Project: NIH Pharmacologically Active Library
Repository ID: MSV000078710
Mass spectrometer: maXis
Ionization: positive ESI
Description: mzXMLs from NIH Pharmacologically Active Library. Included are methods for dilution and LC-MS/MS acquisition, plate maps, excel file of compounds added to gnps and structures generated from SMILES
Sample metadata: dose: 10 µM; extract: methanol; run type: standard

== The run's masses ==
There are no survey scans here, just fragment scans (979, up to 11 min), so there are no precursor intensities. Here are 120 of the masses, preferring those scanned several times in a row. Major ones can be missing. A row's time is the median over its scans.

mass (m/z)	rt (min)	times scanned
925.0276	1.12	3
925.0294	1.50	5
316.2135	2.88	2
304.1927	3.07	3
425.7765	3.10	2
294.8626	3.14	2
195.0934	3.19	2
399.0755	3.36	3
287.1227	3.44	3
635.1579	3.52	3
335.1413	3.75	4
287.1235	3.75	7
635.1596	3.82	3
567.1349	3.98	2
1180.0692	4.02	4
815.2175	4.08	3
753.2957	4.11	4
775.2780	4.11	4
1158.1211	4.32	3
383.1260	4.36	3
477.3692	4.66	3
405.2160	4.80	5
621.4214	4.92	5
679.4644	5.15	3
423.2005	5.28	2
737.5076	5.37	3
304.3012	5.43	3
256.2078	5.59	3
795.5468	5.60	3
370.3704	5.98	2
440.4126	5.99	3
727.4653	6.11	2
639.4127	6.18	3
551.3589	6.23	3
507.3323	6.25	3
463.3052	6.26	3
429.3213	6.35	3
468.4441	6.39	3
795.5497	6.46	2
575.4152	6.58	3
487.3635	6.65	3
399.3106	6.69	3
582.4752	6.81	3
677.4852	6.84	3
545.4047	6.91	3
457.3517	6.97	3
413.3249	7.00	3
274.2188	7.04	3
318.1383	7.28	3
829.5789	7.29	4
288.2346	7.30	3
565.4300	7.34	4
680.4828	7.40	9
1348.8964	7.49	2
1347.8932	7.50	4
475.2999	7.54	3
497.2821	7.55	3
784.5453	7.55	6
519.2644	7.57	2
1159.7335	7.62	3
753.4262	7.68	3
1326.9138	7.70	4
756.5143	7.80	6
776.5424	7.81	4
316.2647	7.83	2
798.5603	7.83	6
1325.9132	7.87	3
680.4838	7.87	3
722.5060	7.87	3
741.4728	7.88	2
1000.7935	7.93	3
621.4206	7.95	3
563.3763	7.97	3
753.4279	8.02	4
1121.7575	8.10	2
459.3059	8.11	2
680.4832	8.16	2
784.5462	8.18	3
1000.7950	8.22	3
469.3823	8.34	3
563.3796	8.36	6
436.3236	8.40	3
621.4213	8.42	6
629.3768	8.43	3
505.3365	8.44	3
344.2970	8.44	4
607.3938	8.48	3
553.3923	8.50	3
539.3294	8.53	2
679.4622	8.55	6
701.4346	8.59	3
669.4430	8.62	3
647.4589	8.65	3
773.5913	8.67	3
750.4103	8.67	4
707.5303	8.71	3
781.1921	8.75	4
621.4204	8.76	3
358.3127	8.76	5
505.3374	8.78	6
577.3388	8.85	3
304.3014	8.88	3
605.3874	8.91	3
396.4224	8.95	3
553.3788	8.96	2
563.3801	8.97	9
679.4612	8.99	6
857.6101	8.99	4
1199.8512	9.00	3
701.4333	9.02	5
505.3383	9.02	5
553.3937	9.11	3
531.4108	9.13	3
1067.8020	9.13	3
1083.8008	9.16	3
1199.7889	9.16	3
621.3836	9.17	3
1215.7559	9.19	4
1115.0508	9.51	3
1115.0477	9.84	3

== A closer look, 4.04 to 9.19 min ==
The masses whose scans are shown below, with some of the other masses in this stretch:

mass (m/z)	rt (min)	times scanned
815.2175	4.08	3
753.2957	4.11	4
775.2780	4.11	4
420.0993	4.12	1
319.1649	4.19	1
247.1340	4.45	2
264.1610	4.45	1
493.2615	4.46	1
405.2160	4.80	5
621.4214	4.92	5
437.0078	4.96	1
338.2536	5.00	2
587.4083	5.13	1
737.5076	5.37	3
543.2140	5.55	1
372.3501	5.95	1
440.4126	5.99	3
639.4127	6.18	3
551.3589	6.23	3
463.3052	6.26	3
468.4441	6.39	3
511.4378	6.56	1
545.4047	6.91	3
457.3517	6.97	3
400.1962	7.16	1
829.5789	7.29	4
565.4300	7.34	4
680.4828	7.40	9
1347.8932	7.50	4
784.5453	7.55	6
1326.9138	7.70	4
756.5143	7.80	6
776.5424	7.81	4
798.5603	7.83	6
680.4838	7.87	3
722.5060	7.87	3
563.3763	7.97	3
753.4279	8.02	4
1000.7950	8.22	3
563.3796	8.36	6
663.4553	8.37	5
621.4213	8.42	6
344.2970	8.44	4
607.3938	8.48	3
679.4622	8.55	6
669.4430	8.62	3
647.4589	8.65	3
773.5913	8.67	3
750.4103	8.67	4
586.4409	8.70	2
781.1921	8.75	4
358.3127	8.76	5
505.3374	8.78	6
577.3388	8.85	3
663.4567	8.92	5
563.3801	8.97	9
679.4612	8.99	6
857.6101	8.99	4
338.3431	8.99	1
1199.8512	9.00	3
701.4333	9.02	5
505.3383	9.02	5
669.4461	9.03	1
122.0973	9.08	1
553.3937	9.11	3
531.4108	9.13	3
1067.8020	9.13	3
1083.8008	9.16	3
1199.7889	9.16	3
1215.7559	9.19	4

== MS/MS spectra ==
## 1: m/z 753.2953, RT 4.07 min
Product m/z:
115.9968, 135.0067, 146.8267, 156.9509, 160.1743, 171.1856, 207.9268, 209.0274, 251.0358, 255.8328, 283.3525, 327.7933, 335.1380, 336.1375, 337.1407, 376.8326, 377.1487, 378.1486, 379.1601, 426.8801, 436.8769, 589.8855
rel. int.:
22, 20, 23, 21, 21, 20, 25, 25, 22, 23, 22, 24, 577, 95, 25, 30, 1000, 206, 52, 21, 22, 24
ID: Tentatively CCc1cc2c(=O)c(-c3nc4ccccc4n3C)c(C)oc2cc1OC(C)=O (C22H20N2O4, [2M+H]+). This ion alone may not settle the call. Estimated probability 0.54.

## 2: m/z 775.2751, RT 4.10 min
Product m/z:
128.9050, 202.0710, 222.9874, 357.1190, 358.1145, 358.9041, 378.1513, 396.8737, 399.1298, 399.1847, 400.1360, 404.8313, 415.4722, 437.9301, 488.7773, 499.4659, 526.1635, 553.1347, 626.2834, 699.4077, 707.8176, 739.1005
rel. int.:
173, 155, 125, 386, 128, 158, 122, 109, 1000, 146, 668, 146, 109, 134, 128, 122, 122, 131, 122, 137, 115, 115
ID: Appears at about the same time as scan 1, and the two masses fit one molecule, C22H20N2O4, as [2M+H]+ there and [2M+Na]+ here. Tentatively CCc1cc2c(=O)c(-c3nc4ccccc4n3C)c(C)oc2cc1OC(C)=O (C22H20N2O4, [2M+Na]+). This ion alone may not settle the call. Estimated probability 0.66.

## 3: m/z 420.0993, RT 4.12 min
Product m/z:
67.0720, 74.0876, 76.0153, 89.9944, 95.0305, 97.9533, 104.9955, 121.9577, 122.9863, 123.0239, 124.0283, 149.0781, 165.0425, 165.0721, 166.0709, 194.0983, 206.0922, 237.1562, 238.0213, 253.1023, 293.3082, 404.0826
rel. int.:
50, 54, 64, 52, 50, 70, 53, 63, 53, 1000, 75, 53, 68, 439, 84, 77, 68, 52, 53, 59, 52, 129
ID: Composition C21H24BrFNO2+; not identified further. Estimated probability 1.00. Class: Organooxygen compounds.

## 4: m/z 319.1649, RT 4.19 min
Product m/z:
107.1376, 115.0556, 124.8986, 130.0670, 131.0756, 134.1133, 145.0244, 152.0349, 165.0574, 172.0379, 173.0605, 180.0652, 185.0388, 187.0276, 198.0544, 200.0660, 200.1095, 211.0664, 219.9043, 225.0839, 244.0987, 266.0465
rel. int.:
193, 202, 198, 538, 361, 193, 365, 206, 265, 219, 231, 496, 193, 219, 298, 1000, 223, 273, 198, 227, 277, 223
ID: Tentatively Fluvoxamine, COCCCCC(=NOCCN)c1ccc(C(F)(F)F)cc1 (C15H21F3N2O2, [M+H]+). Estimated probability 0.58.
Ranked candidates for C15H21F3N2O2 [M+H]+: Fluvoxamine, COCCCCC(=NOCCN)c1ccc(C(F)(F)F)cc1 (58%); something else (42%)

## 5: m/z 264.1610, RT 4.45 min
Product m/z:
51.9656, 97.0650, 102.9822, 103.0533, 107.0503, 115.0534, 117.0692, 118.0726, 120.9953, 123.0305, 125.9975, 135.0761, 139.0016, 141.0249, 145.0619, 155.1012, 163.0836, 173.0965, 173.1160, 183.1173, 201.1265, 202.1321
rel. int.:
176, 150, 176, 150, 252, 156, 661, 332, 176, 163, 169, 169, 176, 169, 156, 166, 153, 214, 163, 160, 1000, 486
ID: Tentatively Loxoprofen, CC(C(=O)O)c1ccc(CC2CCCC2=O)cc1 (C15H18O3, [M+NH4]+). Some main peaks are unassigned, so the spectrum may be mixed.

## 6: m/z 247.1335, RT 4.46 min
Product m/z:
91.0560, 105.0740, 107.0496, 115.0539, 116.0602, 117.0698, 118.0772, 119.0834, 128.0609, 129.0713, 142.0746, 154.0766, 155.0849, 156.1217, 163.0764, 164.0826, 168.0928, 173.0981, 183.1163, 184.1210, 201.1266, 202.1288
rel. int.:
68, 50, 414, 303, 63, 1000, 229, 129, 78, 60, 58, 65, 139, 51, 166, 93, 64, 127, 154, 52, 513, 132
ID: Elutes with scan 5, and the two masses fit one molecule, C15H18O3, as [M+NH4]+ there and [M+H]+ here. The ion is then C15H19O3+.
Ranked candidates for C15H18O3 [M+H]+: Loxoprofen, CC(C(=O)O)c1ccc(CC2CCCC2=O)cc1 (31%); something else (69%)

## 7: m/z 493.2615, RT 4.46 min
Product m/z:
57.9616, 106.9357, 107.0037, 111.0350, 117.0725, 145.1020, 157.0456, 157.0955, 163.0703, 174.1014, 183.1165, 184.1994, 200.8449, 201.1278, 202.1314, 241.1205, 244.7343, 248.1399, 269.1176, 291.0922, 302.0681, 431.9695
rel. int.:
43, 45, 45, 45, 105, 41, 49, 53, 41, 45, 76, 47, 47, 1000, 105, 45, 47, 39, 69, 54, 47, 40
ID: Elutes with scan 5, and together they fit one molecule, C15H18O3, as [M+NH4]+ there and [2M+H]+ here. The ion is then C30H37O6+.

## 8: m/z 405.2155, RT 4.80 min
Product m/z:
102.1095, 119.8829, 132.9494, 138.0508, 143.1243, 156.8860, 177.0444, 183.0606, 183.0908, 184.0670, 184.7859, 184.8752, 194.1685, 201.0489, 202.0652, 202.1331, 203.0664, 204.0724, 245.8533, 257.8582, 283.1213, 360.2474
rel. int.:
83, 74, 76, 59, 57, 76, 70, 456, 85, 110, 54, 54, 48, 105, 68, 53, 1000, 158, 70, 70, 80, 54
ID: Tentatively flunarizine, Fc1ccc(C(c2ccc(F)cc2)N2CCN(CC=Cc3ccccc3)CC2)cc1 (C26H26F2N2, [M+H]+). Estimated probability 0.58.
Ranked candidates for C26H26F2N2 [M+H]+: flunarizine, Fc1ccc(C(c2ccc(F)cc2)N2CCN(CC=Cc3ccccc3)CC2)cc1 (58%); something else (42%)

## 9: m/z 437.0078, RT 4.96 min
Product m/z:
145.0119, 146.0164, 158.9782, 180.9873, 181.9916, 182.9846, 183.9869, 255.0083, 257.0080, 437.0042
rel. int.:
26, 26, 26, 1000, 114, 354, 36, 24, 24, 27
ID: Likely Sertaconazole, Clc1ccc(C(Cn2ccnc2)OCc2csc3c(Cl)cccc23)c(Cl)c1 or a close isomer (C20H15Cl3N2OS, [M+H]+). Estimated probability 0.84.
Ranked candidates for C20H15Cl3N2OS [M+H]+: Sertaconazole, Clc1ccc(C(Cn2ccnc2)OCc2csc3c(Cl)cccc23)c(Cl)c1 (20%); something else (80%)

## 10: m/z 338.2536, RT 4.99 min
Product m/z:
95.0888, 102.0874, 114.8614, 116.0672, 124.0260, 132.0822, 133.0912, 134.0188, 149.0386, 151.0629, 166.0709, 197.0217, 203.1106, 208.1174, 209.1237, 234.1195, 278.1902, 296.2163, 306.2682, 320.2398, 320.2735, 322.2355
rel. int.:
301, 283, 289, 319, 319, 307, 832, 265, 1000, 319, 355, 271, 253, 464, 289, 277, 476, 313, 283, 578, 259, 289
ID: Composition C20H36NOS+; not identified further.

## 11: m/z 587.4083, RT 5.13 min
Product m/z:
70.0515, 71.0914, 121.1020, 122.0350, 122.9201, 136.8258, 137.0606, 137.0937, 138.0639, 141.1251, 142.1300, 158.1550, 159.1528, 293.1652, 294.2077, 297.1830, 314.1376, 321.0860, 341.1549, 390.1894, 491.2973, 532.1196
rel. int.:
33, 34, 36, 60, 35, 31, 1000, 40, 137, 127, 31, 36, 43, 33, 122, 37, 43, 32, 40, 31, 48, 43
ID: Composition C34H55N2O6+; not identified further. Estimated probability 1.00. Class: Phenols.

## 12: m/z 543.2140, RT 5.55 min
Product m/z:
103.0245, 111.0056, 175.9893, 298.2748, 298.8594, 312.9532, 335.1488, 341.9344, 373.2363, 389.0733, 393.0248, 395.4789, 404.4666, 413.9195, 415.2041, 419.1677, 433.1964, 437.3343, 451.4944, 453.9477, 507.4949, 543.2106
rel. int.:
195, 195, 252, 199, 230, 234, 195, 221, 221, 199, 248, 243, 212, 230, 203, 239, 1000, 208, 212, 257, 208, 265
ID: Tentative composition C28H37ClNaO7+. A better scan would help confirm this. Some main peaks are unassigned, so the spectrum may be mixed.

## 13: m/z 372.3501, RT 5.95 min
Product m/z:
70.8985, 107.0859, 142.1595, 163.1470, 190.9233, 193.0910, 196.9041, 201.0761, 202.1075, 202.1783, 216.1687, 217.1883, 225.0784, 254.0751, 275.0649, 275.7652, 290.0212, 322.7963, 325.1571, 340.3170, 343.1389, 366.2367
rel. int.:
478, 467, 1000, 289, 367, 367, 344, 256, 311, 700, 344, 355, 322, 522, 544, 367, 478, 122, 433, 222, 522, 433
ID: Tentative composition C22H46NO3+. A better scan would help confirm this. Some main peaks are unassigned, so the spectrum may be mixed.

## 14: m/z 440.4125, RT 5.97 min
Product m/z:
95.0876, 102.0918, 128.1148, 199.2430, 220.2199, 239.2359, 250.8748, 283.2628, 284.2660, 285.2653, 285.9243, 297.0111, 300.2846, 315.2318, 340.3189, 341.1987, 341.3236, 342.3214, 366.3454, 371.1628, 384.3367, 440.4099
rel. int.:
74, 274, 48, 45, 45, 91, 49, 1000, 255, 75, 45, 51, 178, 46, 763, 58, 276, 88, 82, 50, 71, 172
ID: Ion C27H54NO3+, likely [M+H]+ of C27H53NO3; structure open. Estimated probability 0.92. Class: Fatty Acyls.
Ranked candidates for C27H53NO3 [M+H]+: CCCCCCCCCCCCCCCC(=O)OCCN1C(C)(C)CC(O)CC1(C)C (in silico) (21%); something else (79%)

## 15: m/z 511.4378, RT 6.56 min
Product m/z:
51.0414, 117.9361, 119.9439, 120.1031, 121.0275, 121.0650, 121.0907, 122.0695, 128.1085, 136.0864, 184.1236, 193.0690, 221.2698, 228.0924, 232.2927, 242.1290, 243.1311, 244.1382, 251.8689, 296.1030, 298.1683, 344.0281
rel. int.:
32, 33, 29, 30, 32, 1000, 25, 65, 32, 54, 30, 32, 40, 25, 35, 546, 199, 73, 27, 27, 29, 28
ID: Composition C32H55N4O+; not identified further. Estimated probability 1.00. Class: Phenol ethers.

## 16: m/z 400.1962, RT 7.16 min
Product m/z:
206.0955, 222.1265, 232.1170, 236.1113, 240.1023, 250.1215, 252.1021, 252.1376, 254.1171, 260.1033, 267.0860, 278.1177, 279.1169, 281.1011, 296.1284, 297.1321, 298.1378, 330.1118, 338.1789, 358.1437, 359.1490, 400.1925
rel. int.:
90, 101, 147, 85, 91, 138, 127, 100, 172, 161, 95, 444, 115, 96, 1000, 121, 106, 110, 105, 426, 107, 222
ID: [M+H]+ of C23H29NO3S, probably CCCOC(=O)c1c(-c2ccccc2)nc(CC)c(C(=O)SCC)c1CCC. Estimated probability 0.79. Class: Pyridines and derivatives.
Ranked candidates for C23H29NO3S [M+H]+: CCCOC(=O)c1c(-c2ccccc2)nc(CC)c(C(=O)SCC)c1CCC (79%); something else (21%)

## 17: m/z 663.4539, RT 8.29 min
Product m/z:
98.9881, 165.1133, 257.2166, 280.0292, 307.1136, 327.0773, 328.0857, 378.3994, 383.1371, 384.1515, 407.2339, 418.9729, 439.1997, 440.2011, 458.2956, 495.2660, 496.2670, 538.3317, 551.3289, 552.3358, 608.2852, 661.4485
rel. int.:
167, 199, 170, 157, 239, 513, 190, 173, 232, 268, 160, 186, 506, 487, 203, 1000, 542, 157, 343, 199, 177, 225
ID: Composition C42H64O4P+; not identified further. Estimated probability 0.91.
Ranked candidates for C42H63O4P [M+H]+: Tris(2,4-di-tert-butylphenyl)phosphate, CC(C)(C)c1ccc(OP(=O)(Oc2ccc(C(C)(C)C)cc2C(C)(C)C)Oc2ccc(C(C)(C)C)cc2C(C)(C)C)c(C(C)(C)C)c1 (10%); something else (90%)

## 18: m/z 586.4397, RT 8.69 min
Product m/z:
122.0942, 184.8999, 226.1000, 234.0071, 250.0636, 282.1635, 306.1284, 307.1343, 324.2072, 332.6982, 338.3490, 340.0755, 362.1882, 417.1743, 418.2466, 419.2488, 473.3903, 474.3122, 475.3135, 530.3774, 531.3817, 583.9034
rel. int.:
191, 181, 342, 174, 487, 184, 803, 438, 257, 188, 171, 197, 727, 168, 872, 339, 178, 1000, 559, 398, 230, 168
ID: Tentative composition C36H61NO3P+. A better scan would help confirm this.

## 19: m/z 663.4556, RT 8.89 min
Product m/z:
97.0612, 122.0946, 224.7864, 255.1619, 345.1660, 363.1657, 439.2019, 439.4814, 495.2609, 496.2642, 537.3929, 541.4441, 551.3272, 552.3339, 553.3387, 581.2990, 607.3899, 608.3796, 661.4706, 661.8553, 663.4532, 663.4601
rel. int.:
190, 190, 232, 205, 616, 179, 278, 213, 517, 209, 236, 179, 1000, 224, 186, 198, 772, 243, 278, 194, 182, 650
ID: Tentative composition C42H64O4P+.

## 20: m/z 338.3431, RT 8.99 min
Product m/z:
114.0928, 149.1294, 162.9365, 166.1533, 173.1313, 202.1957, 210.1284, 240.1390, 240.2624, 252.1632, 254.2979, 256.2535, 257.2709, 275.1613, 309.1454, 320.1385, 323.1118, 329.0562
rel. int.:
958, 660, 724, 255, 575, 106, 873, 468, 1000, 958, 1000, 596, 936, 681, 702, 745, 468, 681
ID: Tentative composition C22H44NO+. A better scan would help confirm this. Some main peaks are unassigned, so the spectrum may be mixed.

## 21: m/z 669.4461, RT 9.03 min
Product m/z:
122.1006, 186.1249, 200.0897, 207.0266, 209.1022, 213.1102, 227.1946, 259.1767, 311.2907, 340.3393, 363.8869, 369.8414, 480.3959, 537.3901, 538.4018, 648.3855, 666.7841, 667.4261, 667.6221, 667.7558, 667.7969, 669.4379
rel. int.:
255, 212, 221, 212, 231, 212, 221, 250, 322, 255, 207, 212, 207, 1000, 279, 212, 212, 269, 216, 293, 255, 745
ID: Tentative composition C42H63NaO3P+. This ion alone may not settle the call.

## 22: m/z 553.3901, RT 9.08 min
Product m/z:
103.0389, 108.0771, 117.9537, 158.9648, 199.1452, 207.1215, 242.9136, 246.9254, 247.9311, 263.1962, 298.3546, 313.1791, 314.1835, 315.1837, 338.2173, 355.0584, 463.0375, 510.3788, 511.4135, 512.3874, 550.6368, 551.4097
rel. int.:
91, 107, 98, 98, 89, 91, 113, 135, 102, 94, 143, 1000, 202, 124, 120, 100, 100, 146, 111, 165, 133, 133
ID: Tentative composition C30H58NaO5S+. A better scan would help confirm this.

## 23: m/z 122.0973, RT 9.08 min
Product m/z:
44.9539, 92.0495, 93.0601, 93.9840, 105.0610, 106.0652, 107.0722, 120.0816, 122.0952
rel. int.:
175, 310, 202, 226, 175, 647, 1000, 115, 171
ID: Tentative composition C8H12N+. A better scan would help confirm this. Estimated probability 0.72.

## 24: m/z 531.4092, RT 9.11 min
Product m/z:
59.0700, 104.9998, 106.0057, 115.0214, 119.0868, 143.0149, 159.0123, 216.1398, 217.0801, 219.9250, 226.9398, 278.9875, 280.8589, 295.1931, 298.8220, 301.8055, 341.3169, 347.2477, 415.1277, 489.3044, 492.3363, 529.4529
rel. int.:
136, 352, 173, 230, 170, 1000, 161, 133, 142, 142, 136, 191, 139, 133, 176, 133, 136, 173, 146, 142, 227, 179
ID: Tentative composition C30H59O5S+. A better scan would help confirm this.

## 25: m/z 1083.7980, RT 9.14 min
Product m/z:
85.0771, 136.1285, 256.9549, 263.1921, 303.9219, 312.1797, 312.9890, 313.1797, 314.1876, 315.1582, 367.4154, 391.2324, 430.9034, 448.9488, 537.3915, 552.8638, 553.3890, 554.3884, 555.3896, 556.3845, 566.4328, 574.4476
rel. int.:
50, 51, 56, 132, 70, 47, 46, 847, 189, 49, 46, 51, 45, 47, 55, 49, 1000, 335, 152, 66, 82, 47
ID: Tentative composition C60H116NaO10S2+. This ion alone may not settle the call. Some main peaks are unassigned, so the spectrum may be mixed.

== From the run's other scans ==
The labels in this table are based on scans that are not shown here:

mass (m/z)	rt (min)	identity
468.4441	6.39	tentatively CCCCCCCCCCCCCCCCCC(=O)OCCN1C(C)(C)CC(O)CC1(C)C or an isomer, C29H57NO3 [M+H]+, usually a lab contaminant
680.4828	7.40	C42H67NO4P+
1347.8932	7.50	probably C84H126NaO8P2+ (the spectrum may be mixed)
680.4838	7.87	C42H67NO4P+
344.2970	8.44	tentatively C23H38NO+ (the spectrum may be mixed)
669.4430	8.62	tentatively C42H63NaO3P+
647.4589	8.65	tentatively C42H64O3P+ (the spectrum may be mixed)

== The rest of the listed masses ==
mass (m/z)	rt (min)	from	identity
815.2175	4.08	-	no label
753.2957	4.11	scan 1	tentatively CCc1cc2c(=O)c(-c3nc4ccccc4n3C)c(C)oc2cc1OC(C)=O, C22H20N2O4 [2M+H]+
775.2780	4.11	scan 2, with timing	probably [2M+Na]+ of the molecule that gives 753.2957 (C22H20N2O4)
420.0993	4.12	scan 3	C21H24BrFNO2+
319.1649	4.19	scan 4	tentatively Fluvoxamine, C15H21F3N2O2 [M+H]+
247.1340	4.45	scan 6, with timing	probably [M+H]+ of the molecule that gives 264.1610 (tentatively Loxoprofen)
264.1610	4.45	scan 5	tentatively Loxoprofen, C15H18O3 [M+NH4]+ (the spectrum may be mixed)
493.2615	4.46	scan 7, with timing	probably [2M+H]+ of the molecule that gives 264.1610 (tentatively Loxoprofen)
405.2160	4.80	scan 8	tentatively flunarizine, C26H26F2N2 [M+H]+
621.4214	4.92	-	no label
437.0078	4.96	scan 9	likely Sertaconazole or an isomer, C20H15Cl3N2OS [M+H]+
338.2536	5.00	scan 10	probably C20H36NOS+
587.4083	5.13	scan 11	C34H55N2O6+
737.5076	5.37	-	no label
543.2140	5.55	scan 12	tentatively C28H37ClNaO7+ (the spectrum may be mixed)
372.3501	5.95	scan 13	tentatively C22H46NO3+ (the spectrum may be mixed)
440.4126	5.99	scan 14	probably C27H53NO3 [M+H]+
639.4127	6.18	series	likely an ethoxylated polymer, in a series with steps of C2H4O
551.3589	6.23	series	likely an ethoxylated polymer, in a series with steps of C2H4O
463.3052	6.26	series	likely an ethoxylated polymer, in a series with steps of C2H4O
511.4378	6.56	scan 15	C32H55N4O+
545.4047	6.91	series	likely an ethoxylated polymer, in a series with steps of C2H4O
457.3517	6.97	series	likely an ethoxylated polymer, in a series with steps of C2H4O
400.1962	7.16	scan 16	likely CCCOC(=O)c1c(-c2ccccc2)nc(CC)c(C(=O)SCC)c1CCC, C23H29NO3S [M+H]+
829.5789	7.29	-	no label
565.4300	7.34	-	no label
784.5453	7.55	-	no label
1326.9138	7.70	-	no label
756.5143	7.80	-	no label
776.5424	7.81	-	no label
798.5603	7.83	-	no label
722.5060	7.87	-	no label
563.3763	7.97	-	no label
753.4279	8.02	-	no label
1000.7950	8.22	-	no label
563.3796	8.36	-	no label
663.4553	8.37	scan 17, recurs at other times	C42H64O4P+ (perhaps background, or a peak's tail)
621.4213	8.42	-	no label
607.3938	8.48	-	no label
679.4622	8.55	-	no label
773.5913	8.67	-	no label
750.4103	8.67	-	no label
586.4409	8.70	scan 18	tentatively C36H61NO3P+
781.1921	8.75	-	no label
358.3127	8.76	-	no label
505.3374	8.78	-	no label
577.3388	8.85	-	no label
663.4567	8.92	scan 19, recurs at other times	tentatively C42H64O4P+ (perhaps background, or a peak's tail)
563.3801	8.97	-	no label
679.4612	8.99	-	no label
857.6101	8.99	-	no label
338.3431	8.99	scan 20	tentatively C22H44NO+ (the spectrum may be mixed)
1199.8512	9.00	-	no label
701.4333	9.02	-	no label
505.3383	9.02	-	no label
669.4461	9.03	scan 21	tentatively C42H63NaO3P+
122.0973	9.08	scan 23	tentatively C8H12N+
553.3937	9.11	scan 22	tentatively C30H58NaO5S+
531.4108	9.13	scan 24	tentatively C30H59O5S+
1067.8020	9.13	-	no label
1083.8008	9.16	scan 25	tentatively C60H116NaO10S2+ (the spectrum may be mixed)
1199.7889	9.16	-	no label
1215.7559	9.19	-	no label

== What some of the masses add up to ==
- At 4.11 min, 2 masses probably come from one molecule, tentatively CCc1cc2c(=O)c(-c3nc4ccccc4n3C)c(C)oc2cc1OC(C)=O (C22H20N2O4): 753.2957 [2M+H]+ and 775.2780 [2M+Na]+.
- At 4.45 min, 3 masses probably come from one molecule, tentatively Loxoprofen (C15H18O3): 264.1610 [M+NH4]+, 247.1340 [M+H]+ and 493.2615 [2M+H]+.